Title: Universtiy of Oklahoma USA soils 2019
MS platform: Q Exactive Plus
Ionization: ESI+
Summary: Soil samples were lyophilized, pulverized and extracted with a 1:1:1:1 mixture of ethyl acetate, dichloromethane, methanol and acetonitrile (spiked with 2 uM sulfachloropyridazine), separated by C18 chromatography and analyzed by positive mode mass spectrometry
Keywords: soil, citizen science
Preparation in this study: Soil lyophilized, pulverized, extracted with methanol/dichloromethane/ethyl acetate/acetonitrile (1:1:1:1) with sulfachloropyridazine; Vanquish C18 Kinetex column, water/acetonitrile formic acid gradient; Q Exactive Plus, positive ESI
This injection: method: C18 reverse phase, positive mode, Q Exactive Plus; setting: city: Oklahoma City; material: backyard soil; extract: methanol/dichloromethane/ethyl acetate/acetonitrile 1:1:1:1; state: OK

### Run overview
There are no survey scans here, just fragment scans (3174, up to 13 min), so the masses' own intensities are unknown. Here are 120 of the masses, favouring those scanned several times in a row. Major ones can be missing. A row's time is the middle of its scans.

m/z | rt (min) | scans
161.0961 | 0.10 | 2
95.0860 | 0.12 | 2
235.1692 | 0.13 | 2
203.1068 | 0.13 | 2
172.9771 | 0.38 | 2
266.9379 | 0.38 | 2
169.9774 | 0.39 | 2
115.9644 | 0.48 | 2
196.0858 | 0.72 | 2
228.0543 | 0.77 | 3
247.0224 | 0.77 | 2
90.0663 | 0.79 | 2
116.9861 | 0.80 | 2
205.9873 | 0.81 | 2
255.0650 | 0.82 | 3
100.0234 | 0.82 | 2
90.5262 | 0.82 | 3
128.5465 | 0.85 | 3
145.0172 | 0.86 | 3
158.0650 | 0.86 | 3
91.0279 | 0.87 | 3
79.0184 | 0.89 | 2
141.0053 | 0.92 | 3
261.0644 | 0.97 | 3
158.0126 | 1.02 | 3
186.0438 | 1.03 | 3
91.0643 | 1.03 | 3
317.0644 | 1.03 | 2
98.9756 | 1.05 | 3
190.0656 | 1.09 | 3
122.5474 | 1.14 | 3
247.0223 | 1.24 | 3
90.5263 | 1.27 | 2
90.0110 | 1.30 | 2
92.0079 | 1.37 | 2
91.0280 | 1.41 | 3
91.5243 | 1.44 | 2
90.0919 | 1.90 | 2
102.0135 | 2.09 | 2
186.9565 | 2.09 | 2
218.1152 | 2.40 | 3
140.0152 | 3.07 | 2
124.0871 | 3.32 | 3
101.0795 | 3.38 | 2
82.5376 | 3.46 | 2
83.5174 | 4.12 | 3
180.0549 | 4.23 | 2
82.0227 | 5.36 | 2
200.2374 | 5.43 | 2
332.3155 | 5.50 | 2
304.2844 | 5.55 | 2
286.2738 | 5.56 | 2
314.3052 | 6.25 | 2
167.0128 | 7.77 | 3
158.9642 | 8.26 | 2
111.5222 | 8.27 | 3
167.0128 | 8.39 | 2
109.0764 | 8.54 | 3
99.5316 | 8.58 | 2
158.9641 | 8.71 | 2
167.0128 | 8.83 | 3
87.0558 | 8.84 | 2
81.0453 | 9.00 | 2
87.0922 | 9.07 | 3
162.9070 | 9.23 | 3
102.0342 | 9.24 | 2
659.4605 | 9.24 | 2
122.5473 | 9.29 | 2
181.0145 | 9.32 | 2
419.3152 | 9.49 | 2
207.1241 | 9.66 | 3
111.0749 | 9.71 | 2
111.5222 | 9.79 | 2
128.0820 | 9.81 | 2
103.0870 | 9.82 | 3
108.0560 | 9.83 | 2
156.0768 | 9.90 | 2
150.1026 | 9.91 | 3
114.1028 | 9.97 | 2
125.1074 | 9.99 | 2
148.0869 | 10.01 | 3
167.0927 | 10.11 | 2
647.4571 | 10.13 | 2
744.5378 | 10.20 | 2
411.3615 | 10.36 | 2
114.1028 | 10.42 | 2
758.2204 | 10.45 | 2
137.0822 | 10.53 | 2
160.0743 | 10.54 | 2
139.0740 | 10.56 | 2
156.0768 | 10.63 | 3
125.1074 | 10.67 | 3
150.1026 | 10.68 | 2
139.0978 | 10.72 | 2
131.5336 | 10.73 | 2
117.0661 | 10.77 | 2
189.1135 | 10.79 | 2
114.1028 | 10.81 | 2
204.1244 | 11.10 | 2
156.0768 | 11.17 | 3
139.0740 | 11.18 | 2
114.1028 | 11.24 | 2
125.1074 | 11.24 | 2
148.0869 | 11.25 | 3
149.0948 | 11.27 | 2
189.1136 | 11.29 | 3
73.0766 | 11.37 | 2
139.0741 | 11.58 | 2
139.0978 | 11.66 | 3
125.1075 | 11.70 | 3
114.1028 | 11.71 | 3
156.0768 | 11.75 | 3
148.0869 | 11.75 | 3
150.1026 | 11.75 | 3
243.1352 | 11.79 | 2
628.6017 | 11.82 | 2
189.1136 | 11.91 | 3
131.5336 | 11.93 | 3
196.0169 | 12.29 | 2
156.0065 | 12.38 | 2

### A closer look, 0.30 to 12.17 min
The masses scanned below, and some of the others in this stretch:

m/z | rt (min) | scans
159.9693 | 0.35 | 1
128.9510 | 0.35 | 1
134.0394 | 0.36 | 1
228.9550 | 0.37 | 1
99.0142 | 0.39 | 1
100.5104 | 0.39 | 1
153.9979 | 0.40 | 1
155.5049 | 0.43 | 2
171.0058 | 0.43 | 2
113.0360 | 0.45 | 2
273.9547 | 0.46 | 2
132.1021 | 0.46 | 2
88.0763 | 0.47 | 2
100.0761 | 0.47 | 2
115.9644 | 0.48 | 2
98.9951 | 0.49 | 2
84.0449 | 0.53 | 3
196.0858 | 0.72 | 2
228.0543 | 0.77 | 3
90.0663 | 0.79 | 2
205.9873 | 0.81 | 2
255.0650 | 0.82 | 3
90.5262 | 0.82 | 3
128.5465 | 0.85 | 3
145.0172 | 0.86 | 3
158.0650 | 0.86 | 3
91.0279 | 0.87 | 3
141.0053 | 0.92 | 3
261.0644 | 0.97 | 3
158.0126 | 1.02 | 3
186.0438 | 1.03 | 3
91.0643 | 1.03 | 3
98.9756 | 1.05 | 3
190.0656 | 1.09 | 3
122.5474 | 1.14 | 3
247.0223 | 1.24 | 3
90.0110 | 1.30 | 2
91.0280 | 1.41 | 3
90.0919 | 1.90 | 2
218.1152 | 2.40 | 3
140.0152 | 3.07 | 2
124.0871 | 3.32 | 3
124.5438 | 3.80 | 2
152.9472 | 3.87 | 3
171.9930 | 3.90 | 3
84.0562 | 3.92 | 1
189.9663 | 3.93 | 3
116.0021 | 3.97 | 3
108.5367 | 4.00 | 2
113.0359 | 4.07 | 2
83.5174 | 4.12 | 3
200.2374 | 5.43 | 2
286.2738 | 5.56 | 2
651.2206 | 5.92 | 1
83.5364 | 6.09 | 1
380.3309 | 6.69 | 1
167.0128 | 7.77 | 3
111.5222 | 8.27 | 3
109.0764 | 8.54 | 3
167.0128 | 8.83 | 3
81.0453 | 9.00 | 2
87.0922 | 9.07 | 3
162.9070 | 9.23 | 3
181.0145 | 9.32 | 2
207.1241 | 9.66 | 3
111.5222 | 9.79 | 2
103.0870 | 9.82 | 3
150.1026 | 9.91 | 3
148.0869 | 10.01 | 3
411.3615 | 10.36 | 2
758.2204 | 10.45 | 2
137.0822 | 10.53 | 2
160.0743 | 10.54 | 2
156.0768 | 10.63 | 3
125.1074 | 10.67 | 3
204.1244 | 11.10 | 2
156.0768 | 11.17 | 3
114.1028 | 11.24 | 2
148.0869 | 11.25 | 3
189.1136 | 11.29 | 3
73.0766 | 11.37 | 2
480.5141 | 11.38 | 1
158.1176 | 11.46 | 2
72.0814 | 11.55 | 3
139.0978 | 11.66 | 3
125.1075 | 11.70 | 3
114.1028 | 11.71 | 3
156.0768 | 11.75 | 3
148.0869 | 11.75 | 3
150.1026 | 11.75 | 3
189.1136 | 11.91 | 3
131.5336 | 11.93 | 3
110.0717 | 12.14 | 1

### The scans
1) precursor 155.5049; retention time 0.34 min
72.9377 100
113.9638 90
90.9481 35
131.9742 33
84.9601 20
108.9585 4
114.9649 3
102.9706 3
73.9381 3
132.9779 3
Likely inorganic or metal-containing ion. Confidence 0.80.

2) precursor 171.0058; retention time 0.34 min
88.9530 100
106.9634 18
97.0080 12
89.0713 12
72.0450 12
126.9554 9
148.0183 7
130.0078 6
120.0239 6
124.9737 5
Best ion formula, uncertain: C8H4NaO3+. This ion alone may not settle the call. Some main peaks are unassigned, so the spectrum may be mixed.

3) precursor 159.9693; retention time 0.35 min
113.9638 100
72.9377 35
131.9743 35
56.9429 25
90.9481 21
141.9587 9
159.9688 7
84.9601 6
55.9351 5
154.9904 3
Likely inorganic or metal-containing ion. Confidence 0.80.

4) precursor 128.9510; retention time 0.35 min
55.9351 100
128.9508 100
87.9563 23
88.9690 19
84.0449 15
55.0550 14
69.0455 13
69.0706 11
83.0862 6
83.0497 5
Likely inorganic or metal-containing ion. Confidence 0.80.

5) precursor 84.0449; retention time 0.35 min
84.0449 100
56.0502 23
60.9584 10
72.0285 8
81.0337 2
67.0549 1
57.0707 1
Ion C4H6NO+, likely [M+H]+ of C4H5NO; structure open. A better scan would help confirm this. Confidence 0.75.
Fragment ions:
- 84.0449 = C4H6NO+ (precursor)
- 56.0502 = C3H6N+ (CO lost)

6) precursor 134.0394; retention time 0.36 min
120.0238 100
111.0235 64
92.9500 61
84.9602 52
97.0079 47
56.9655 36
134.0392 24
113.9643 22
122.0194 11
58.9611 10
Unknown.

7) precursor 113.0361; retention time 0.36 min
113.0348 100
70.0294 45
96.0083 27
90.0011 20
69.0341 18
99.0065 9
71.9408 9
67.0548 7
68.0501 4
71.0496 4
Mass differences fit HNCO to 70.0294. Small ions: 96.0083 C4H2NO2+, 70.0294 C3H4NO+, 69.0341 C4H5O+.

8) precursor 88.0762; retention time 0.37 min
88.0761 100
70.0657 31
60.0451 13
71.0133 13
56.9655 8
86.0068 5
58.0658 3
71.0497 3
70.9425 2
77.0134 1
Ion C4H10NO+, likely [M+H]+ of C4H9NO; structure open. Confidence 0.90.
Fragment ions:
- 88.0761 = C4H10NO+ (precursor)
- 71.0497 = C4H7O+ (NH3 lost)
- 70.0657 = C4H8N+ (H2O lost)
- 60.0451 = C2H6NO+ (C2H4 lost)
- 58.0658 = C3H8N+ (CH2O lost)
Chance of each structure for C4H9NO [M+H]+:
- N-ethylacetamide, CCNC(C)=O, p=43%
- 3-methylazetidin-2-ol, CC1CNC1O, p=6%
- 1-methylazetidin-2-ol, CN1CCC1O, p=6%
- 2-methylazetidin-2-ol, CC1(O)CCN1, p=4%
- not listed, p=41%

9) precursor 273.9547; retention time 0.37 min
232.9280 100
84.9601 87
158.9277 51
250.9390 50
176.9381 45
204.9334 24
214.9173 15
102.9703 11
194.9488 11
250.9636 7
Likely inorganic or metal-containing ion. Confidence 0.80.

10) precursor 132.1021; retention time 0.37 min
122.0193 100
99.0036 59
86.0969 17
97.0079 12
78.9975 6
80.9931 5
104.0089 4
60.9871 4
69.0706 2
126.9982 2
Ion formula C6H14NO2+; adduct and structure open. Some main peaks are unassigned, so the spectrum may be mixed.

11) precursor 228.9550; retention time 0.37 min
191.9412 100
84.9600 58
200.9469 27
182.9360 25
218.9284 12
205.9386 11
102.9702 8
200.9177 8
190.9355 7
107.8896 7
Likely inorganic or metal-containing ion. Confidence 0.80.

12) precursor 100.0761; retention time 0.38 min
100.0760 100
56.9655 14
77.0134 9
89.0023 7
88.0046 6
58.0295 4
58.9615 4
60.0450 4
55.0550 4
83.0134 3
Best ion formula, uncertain: C5H10NO+. A better scan would help confirm this.

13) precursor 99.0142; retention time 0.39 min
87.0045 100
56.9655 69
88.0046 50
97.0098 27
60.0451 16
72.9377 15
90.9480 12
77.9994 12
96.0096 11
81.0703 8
Unassigned.

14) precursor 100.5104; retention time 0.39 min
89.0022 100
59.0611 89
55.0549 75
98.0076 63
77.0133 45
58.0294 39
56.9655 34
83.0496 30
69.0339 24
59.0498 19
No annotation.

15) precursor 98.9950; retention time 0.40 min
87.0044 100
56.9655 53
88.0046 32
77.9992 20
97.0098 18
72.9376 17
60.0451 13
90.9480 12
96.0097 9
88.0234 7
No confident match or formula.

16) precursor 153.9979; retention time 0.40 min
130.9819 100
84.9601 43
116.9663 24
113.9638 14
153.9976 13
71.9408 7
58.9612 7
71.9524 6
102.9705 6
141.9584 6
Likely inorganic or metal-containing ion. Confidence 0.80.

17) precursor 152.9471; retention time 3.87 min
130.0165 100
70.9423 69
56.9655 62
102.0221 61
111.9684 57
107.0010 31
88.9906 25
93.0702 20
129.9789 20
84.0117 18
Unassigned.

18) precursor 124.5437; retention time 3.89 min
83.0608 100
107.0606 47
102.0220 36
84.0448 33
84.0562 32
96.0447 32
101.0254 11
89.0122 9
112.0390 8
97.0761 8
Not annotated.

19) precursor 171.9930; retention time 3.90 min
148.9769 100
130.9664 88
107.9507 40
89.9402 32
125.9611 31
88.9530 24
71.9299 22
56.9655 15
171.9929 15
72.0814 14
Likely inorganic or metal-containing ion. Confidence 0.80.

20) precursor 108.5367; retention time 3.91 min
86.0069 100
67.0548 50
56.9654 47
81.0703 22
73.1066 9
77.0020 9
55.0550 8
Not annotated.

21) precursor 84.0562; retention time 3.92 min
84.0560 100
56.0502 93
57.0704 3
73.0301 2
Ion C3H6N3+, likely [M+H]+ of C3H5N3; structure open.

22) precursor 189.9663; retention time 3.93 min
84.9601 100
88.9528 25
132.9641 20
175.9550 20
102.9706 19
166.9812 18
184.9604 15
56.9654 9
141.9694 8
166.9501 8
Likely inorganic or metal-containing ion. Confidence 0.80.

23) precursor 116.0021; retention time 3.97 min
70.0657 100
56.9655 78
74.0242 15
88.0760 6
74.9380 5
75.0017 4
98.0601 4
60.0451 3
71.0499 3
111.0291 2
No annotation.

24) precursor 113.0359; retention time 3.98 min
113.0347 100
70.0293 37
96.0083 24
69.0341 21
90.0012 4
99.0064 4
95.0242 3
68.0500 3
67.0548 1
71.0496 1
Tentatively Uracil, O=c1cc[nH]c(=O)[nH]1 (C4H4N2O2, [M+H]+). Confidence 0.52.
Fragment ions:
- 113.0347 = C4H5N2O2+ (precursor)
- 96.0083 = C4H2NO2+ (NH3 lost)
- 95.0242 = C4H3N2O+ (H2O lost)
- 70.0293 = C3H4NO+ (HNCO lost)
Chance of each structure for C4H4N2O2 [M+H]+:
- Uracil, O=c1cc[nH]c(=O)[nH]1, p=52%
- not listed, p=48%

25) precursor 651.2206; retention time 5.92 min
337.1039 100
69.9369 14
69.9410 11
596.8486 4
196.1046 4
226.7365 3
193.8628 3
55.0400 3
Best ion formula, uncertain: C36H36NaO10+. Confidence 0.51.

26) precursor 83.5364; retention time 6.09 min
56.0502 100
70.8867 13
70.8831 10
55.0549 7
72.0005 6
Not annotated.

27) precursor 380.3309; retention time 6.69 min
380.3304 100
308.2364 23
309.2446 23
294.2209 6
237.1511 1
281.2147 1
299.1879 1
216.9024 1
Best ion formula, uncertain: C27H42N+. Confidence 0.74.
Fragment ions:
- 380.3304 = C27H42N+ (precursor)
- 309.2446 = C22H31N+•
- 308.2364 = C22H30N+ (C5H12 lost)
- 294.2209 = C21H28N+ (C6H14 lost)

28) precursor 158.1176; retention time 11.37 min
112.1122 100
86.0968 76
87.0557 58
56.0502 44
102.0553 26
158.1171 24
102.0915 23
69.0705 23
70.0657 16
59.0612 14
Ion C8H16NO2+, likely [M+H]+ of C8H15NO2; structure open. Confidence 0.86.
Fragment ions:
- 158.1171 = C8H16NO2+ (precursor)
- 112.1122 = C7H14N+ (CH2O2 lost)
- 102.0915 = C5H12NO+ (C3H4O lost)
- 102.0553 = C4H8NO2+ (C4H8 lost)
- 86.0968 = C5H12N+ (C3H4O2 lost)
- 70.0657 = C4H8N+ (C4H8O2 lost)
- 69.0705 = C5H9+ (C3H7NO2 lost)
- 56.0502 = C3H6N+
Chance of each structure for C8H15NO2 [M+H]+:
- 2-(ethenylamino)-4-methylpentanoic acid, C=CNC(CC(C)C)C(=O)O, p=13%
- 2-methyl-4-(2-methylpropyl)-1,3-oxazolidin-5-one, CC(C)CC1NC(C)OC1=O, p=4%
- not listed, p=83%

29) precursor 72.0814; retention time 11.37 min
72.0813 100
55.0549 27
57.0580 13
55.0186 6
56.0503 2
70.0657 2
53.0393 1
Ion C4H10N+, likely [M+H]+ of C4H9N; structure open. Confidence 0.90.
Fragment ions:
- 72.0813 = C4H10N+ (precursor)
- 56.0503 = C3H6N+ (CH4 lost)
- 55.0549 = C4H7+ (NH3 lost)
Chance of each structure:
- Pyrrolidine, C1CCNC1 as [M+H]+, p=42%
- 1-amino-2-methylpropan-2-ol, CC(C)(O)CN as [M+H-H2O]+, p=5%
- not listed, p=53%

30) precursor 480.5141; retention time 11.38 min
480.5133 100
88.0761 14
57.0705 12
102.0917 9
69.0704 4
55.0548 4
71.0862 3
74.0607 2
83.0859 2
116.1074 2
Tentatively dotriacontanamide, CCCCCCCCCCCCCCCCCCCCCCCCCCCCCCCC(N)=O or a related isomer (C32H65NO, [M+H]+). Confidence 0.54. Class: Fatty Acyls.
Fragment ions:
- 480.5133 = C32H66NO+ (precursor)
- 116.1074 = C6H14NO+
- 102.0917 = C5H12NO+
- 88.0761 = C4H10NO+
- 83.0859 = C6H11+
- 74.0607 = C3H8NO+
- 71.0862 = C5H11+
- 69.0704 = C5H9+
- 57.0705 = C4H9+
- 55.0548 = C4H7+

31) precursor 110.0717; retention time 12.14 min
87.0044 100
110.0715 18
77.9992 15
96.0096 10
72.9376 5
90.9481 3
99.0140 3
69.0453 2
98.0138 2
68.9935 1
Best ion formula, uncertain: C5H8N3+. The call may need more than this one scan. Some main peaks are unassigned, so the spectrum may be mixed.

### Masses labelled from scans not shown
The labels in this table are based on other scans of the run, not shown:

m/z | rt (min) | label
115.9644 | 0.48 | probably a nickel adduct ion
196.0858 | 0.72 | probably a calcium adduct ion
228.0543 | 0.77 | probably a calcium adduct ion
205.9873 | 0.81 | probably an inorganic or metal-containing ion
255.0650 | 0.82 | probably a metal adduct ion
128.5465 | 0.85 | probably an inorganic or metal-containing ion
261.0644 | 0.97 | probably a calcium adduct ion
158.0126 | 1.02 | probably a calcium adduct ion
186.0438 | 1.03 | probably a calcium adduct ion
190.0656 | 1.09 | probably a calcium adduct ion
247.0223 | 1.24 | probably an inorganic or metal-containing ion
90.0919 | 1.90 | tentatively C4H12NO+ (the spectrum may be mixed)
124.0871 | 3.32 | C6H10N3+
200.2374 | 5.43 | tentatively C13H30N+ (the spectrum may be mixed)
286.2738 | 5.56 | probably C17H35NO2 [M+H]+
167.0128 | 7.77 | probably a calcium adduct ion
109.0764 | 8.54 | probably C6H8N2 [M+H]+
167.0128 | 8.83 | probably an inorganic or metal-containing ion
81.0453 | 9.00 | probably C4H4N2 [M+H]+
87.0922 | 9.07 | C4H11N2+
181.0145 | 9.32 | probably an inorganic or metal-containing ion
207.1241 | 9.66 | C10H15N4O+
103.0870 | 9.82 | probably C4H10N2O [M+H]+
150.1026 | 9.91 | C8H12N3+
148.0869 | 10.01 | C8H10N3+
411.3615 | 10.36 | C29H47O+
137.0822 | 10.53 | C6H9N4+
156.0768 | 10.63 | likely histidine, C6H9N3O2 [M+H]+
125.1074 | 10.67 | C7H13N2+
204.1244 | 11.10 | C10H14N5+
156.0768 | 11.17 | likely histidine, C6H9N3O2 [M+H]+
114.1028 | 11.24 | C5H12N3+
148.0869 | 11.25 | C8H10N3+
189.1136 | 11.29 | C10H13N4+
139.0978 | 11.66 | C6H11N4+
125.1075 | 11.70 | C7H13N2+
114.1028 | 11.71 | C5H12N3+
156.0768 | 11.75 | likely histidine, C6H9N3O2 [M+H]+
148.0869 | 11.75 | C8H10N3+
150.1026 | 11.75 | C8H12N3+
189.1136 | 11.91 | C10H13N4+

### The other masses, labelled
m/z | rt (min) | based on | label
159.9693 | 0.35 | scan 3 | probably an inorganic or metal-containing ion
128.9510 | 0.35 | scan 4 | probably an inorganic or metal-containing ion
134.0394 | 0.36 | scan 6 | no label
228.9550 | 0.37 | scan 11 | probably an inorganic or metal-containing ion
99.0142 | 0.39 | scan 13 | no label
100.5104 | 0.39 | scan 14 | no label
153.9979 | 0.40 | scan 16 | probably an inorganic or metal-containing ion
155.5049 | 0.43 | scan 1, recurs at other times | probably an inorganic or metal-containing ion (perhaps background, or a peak's tail)
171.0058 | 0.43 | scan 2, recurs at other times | tentatively C8H4NaO3+ (the spectrum may be mixed) (perhaps background, or a peak's tail)
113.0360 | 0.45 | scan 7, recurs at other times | no label (perhaps background, or a peak's tail)
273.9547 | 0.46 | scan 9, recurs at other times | probably an inorganic or metal-containing ion (perhaps background, or a peak's tail)
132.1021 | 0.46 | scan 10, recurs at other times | probably C6H14NO2+ (the spectrum may be mixed) (perhaps background, or a peak's tail)
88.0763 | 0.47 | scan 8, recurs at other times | probably C4H9NO [M+H]+ (perhaps background, or a peak's tail)
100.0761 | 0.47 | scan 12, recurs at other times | tentatively C5H10NO+ (perhaps background, or a peak's tail)
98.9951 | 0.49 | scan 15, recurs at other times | no label (perhaps background, or a peak's tail)
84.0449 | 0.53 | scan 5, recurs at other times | probably C4H5NO [M+H]+ (perhaps background, or a peak's tail)
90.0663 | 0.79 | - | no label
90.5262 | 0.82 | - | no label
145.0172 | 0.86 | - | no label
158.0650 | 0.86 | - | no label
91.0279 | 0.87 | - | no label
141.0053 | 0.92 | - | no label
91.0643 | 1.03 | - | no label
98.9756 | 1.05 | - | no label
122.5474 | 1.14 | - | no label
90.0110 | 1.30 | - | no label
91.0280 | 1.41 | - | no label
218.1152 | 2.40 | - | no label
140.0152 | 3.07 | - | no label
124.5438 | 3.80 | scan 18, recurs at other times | no label (perhaps background, or a peak's tail)
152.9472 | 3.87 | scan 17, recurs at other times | no label (perhaps background, or a peak's tail)
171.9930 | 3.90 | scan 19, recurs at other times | probably an inorganic or metal-containing ion (perhaps background, or a peak's tail)
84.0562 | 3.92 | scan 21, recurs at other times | probably C3H5N3 [M+H]+ (perhaps background, or a peak's tail)
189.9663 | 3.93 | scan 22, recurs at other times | probably an inorganic or metal-containing ion (perhaps background, or a peak's tail)
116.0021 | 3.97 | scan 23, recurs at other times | no label (perhaps background, or a peak's tail)
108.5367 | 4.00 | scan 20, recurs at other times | no label (perhaps background, or a peak's tail)
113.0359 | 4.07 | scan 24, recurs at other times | tentatively Uracil, C4H4N2O2 [M+H]+ (perhaps background, or a peak's tail)
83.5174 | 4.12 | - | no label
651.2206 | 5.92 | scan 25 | tentatively C36H36NaO10+
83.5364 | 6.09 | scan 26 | no label
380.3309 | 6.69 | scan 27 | tentatively C27H42N+
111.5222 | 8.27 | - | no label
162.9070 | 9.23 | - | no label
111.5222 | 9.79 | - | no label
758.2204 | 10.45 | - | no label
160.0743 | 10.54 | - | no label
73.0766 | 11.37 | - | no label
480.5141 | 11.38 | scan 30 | tentatively dotriacontanamide or an isomer, C32H65NO [M+H]+
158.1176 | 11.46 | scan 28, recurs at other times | probably C8H15NO2 [M+H]+ (perhaps background, or a peak's tail)
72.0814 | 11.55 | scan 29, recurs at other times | probably C4H9N [M+H]+ (perhaps background, or a peak's tail)
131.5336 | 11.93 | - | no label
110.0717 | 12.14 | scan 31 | tentatively C5H8N3+ (the spectrum may be mixed)